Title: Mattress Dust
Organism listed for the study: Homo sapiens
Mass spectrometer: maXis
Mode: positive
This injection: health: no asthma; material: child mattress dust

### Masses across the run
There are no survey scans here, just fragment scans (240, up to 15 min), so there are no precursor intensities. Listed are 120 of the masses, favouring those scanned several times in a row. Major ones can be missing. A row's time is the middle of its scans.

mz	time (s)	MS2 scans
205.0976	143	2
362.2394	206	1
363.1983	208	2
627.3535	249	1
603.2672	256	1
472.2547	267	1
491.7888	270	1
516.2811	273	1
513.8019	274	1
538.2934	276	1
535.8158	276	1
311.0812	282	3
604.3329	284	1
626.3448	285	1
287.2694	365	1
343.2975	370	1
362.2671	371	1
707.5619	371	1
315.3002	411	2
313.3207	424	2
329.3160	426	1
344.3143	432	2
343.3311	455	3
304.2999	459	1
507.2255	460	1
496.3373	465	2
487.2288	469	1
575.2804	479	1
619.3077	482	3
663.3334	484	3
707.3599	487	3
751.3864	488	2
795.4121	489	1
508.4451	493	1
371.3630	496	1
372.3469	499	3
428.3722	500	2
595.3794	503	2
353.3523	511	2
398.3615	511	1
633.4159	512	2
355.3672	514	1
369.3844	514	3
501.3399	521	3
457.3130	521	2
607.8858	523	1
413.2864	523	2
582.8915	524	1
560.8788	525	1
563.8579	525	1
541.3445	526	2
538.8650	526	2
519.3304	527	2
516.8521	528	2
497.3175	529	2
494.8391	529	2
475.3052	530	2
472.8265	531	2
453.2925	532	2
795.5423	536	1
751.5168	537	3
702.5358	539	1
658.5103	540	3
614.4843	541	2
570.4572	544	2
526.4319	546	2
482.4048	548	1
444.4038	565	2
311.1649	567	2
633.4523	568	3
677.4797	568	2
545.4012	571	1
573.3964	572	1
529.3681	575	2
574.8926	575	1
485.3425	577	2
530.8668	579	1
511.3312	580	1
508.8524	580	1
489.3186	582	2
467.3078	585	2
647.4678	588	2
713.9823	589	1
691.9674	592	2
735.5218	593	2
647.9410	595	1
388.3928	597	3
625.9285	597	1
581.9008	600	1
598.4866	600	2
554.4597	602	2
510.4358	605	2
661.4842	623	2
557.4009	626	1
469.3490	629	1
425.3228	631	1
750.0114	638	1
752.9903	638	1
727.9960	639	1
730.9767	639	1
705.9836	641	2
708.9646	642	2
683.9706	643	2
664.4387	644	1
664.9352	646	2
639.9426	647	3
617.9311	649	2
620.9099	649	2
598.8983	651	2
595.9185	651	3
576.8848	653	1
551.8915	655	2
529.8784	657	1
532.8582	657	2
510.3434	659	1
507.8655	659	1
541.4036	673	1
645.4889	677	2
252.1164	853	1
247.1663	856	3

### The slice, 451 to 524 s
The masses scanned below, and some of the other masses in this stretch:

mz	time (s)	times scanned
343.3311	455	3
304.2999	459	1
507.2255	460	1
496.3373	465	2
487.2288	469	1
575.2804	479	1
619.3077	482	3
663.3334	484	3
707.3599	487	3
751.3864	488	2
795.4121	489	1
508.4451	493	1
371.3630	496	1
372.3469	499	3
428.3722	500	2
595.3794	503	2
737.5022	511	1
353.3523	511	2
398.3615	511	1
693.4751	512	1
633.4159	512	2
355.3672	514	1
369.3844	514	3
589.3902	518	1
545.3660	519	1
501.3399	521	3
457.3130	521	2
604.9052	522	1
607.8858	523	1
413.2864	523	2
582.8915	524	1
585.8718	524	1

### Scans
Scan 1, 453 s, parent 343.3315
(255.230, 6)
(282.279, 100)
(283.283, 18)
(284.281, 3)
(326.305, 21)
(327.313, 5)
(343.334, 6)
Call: Likely formula C20H42N2O2 ([M+H]+, ion C20H43N2O2+). (p = 0.99).
Peaks: 255.230 C16H31O2+; 282.279 C18H36NO+; 326.305 C20H40NO2+; 343.334 C20H43N2O2+ (precursor)

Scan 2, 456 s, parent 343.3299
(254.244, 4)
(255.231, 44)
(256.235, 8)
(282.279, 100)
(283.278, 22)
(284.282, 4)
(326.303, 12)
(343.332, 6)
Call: Likely formula C20H42N2O2 ([M+H]+, ion C20H43N2O2+). (p = 0.98).
Peaks: 255.231 C16H31O2+; 282.279 C18H36NO+; 326.303 C20H40NO2+; 343.332 C20H43N2O2+ (precursor)

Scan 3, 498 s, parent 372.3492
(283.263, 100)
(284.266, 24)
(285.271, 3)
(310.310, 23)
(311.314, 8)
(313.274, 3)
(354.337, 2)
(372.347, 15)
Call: Likely formula C22H45NO3 ([M+H]+, ion C22H46NO3+). (p = 0.82).
Structure candidates for C22H46NO3 [M]+, most likely first: 2-hexadecanoyloxyethyl-(2-hydroxyethyl)-dimethylazanium, CCCCCCCCCCCCCCCC(=O)OCC[N+](C)(C)CCO 0.11; something else 0.89
Peaks: 283.263 C18H35O2+; 310.310 C20H40NO+; 372.347 C22H46NO3+ (precursor)

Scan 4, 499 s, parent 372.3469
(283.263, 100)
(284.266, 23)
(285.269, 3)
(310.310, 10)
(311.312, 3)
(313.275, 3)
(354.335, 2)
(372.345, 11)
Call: Likely formula C22H45NO3 ([M+H]+, ion C22H46NO3+). (p = 0.82).
Structure candidates for C22H46NO3 [M]+, most likely first: 2-hexadecanoyloxyethyl-(2-hydroxyethyl)-dimethylazanium, CCCCCCCCCCCCCCCC(=O)OCC[N+](C)(C)CCO 0.11; something else 0.89
Peaks: 283.263 C18H35O2+; 310.310 C20H40NO+; 372.345 C22H46NO3+ (precursor)

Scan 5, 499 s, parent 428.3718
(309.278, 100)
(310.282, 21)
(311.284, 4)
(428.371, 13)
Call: Tentatively CCCCCCCCC=CCCCCCCCC(=O)OCC[N+](C)(CCO)CCO or a related isomer (C25H50NO4, [M]+). (p = 0.59).
Peaks: 309.278 C20H37O2+; 428.371 C25H50NO4+ (precursor)

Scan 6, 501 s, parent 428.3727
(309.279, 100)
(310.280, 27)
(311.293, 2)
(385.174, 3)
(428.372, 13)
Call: Tentatively CCCCCCCCC=CCCCCCCCC(=O)OCC[N+](C)(CCO)CCO or a related isomer (C25H50NO4, [M]+). (p = 0.59).
Peaks: 309.279 C20H37O2+; 428.372 C25H50NO4+ (precursor)

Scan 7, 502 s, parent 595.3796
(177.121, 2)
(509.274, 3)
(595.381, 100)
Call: Ion formula probably C33H55O9+. This scan alone may not settle the call. (p = 0.82).
Peaks: 509.274 C27H41O9+; 595.381 C33H55O9+ (precursor)

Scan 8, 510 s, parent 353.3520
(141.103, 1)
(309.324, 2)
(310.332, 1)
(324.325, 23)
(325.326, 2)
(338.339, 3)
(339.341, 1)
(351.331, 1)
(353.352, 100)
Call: Likely formula C22H44N2O ([M+H]+, ion C22H45N2O+). (p = 0.78).
Structure candidates, most likely first: 2-(2-heptadecyl-4,5-dihydroimidazol-1-yl)ethanol, CCCCCCCCCCCCCCCCCC1=NCCN1CCO as [M+H]+ 0.43; CCCCCCCCCCCCCCCC1=NCC[N+]1(CC)CCO as [M]+ 0.04; something else 0.53
Peaks: 309.324 C20H41N2+; 324.325 C21H42NO+; 353.352 C22H45N2O+ (precursor)

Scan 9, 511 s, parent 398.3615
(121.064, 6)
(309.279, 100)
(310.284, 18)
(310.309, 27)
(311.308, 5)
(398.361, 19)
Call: Tentatively CCCCCCCCC=CCCCCCCCC(=O)OCC[N+](C)(C)CCO or a related isomer (C24H48NO3, [M]+). (p = 0.56). Class: Fatty Acyls.
Peaks: 121.064 C8H9O+; 309.279 C20H37O2+; 310.309 C20H40NO+; 398.361 C24H48NO3+ (precursor)

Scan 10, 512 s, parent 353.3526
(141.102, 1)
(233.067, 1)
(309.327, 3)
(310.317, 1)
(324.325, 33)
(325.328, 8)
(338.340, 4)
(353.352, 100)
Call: Likely formula C22H44N2O ([M+H]+, ion C22H45N2O+). (p = 0.78).
Structure candidates, most likely first: 2-(2-heptadecyl-4,5-dihydroimidazol-1-yl)ethanol, CCCCCCCCCCCCCCCCCC1=NCCN1CCO as [M+H]+ 0.43; CCCCCCCCCCCCCCCC1=NCC[N+]1(CC)CCO as [M]+ 0.04; something else 0.53
Peaks: 309.327 C20H41N2+; 324.325 C21H42NO+; 353.352 C22H45N2O+ (precursor)

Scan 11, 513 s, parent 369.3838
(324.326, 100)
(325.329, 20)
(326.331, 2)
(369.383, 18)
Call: [M+H]+ of C23H48N2O; probably Stearamidopropyl dimethylamine, CCCCCCCCCCCCCCCCCC(=O)NCCCN(C)C or a near isomer. (p = 0.80). Class: Fatty Acyls.
Peaks: 324.326 C21H42NO+; 369.383 C23H49N2O+ (precursor)

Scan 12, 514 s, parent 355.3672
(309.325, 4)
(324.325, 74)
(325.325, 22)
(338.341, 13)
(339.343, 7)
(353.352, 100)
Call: Likely formula C22H46N2O ([M+H]+, ion C22H47N2O+).

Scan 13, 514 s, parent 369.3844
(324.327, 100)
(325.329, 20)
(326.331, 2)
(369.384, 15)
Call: [M+H]+ of C23H48N2O; probably Stearamidopropyl dimethylamine, CCCCCCCCCCCCCCCCCC(=O)NCCCN(C)C or a near isomer. (p = 0.80). Class: Fatty Acyls.
Peaks: 324.327 C21H42NO+; 369.384 C23H49N2O+ (precursor)

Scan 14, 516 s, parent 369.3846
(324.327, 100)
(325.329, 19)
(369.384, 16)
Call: [M+H]+ of C23H48N2O; probably Stearamidopropyl dimethylamine, CCCCCCCCCCCCCCCCCC(=O)NCCCN(C)C or a near isomer. (p = 0.80).
Peaks: 324.327 C21H42NO+; 369.384 C23H49N2O+ (precursor)

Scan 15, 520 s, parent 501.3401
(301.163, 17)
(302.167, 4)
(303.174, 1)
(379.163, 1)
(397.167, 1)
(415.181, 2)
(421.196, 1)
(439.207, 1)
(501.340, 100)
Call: Likely formula C25H50O8 ([M+Na]+, ion C25H50NaO8+). (p = 0.73).
Structure candidates for C25H50O8 [M+Na]+, most likely first: CCCCCCCCCCCC(=O)OCCOCCOCCOCCOCCOCCOC 0.27; something else 0.73
Peaks: 301.163 C13H26NaO6+; 501.340 C25H50NaO8+ (precursor)

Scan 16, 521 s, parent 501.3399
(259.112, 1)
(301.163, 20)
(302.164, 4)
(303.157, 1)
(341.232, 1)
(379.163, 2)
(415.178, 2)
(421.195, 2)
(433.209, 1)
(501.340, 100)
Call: Likely formula C25H50O8 ([M+Na]+, ion C25H50NaO8+). (p = 0.72).
Structure candidates for C25H50O8 [M+Na]+, most likely first: CCCCCCCCCCCC(=O)OCCOCCOCCOCCOCCOCCOC 0.27; something else 0.73
Peaks: 301.163 C13H26NaO6+; 341.232 C17H34NaO5+; 501.340 C25H50NaO8+ (precursor)

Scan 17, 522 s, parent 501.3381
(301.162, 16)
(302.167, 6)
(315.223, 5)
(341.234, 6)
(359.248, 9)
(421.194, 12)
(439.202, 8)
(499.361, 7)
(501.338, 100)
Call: Ion formula probably C25H50NaO8+. This scan alone may not settle the call.

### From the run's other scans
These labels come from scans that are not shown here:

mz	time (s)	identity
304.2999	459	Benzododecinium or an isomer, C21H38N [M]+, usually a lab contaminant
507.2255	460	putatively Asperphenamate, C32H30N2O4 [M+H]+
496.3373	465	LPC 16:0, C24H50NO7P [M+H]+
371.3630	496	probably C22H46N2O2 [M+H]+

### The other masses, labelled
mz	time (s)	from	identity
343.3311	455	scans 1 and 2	probably C20H42N2O2 [M+H]+
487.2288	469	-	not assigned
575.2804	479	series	likely a PEG-type polymer or detergent, one of a series 44.026 Da apart in neutral mass
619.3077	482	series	likely a PEG-type polymer or detergent, one of a series 44.026 Da apart in neutral mass
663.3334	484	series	likely a PEG-type polymer or detergent, one of a series 44.026 Da apart in neutral mass
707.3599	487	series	likely a PEG-type polymer or detergent, one of a series 44.026 Da apart in neutral mass
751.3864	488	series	likely a PEG-type polymer or detergent, one of a series 44.026 Da apart in neutral mass
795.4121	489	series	likely a PEG-type polymer or detergent, one of a series 44.026 Da apart in neutral mass
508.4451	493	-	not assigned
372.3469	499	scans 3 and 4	probably C22H45NO3 [M+H]+
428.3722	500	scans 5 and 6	tentatively CCCCCCCCC=CCCCCCCCC(=O)OCC[N+](C)(CCO)CCO or an isomer, C25H50NO4 [M]+, usually a lab contaminant
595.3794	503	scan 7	tentatively C33H55O9+
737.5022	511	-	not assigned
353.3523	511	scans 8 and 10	probably C22H44N2O [M+H]+
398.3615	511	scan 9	tentatively CCCCCCCCC=CCCCCCCCC(=O)OCC[N+](C)(C)CCO or an isomer, C24H48NO3 [M]+, usually a lab contaminant
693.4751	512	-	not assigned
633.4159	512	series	likely a PEG-type polymer or detergent, one of a series 44.026 Da apart in neutral mass
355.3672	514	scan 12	probably C22H46N2O [M+H]+
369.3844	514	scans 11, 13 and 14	likely Stearamidopropyl dimethylamine or an isomer, C23H48N2O [M+H]+, usually a lab contaminant
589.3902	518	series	likely a PEG-type polymer or detergent, one of a series 44.026 Da apart in neutral mass
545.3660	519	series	likely a PEG-type polymer or detergent, one of a series 44.026 Da apart in neutral mass
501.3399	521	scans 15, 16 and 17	probably C25H50O8 [M+Na]+, in a PEG-type series, so probably a contaminant
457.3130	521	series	likely a PEG-type polymer or detergent, one of a series 44.026 Da apart in neutral mass
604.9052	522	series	likely a PEG-type polymer or detergent, one of a series 44.026 Da apart in neutral mass
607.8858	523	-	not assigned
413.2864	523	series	likely a PEG-type polymer or detergent, one of a series 44.026 Da apart in neutral mass
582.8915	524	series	likely a PEG-type polymer or detergent, one of a series 44.026 Da apart in neutral mass
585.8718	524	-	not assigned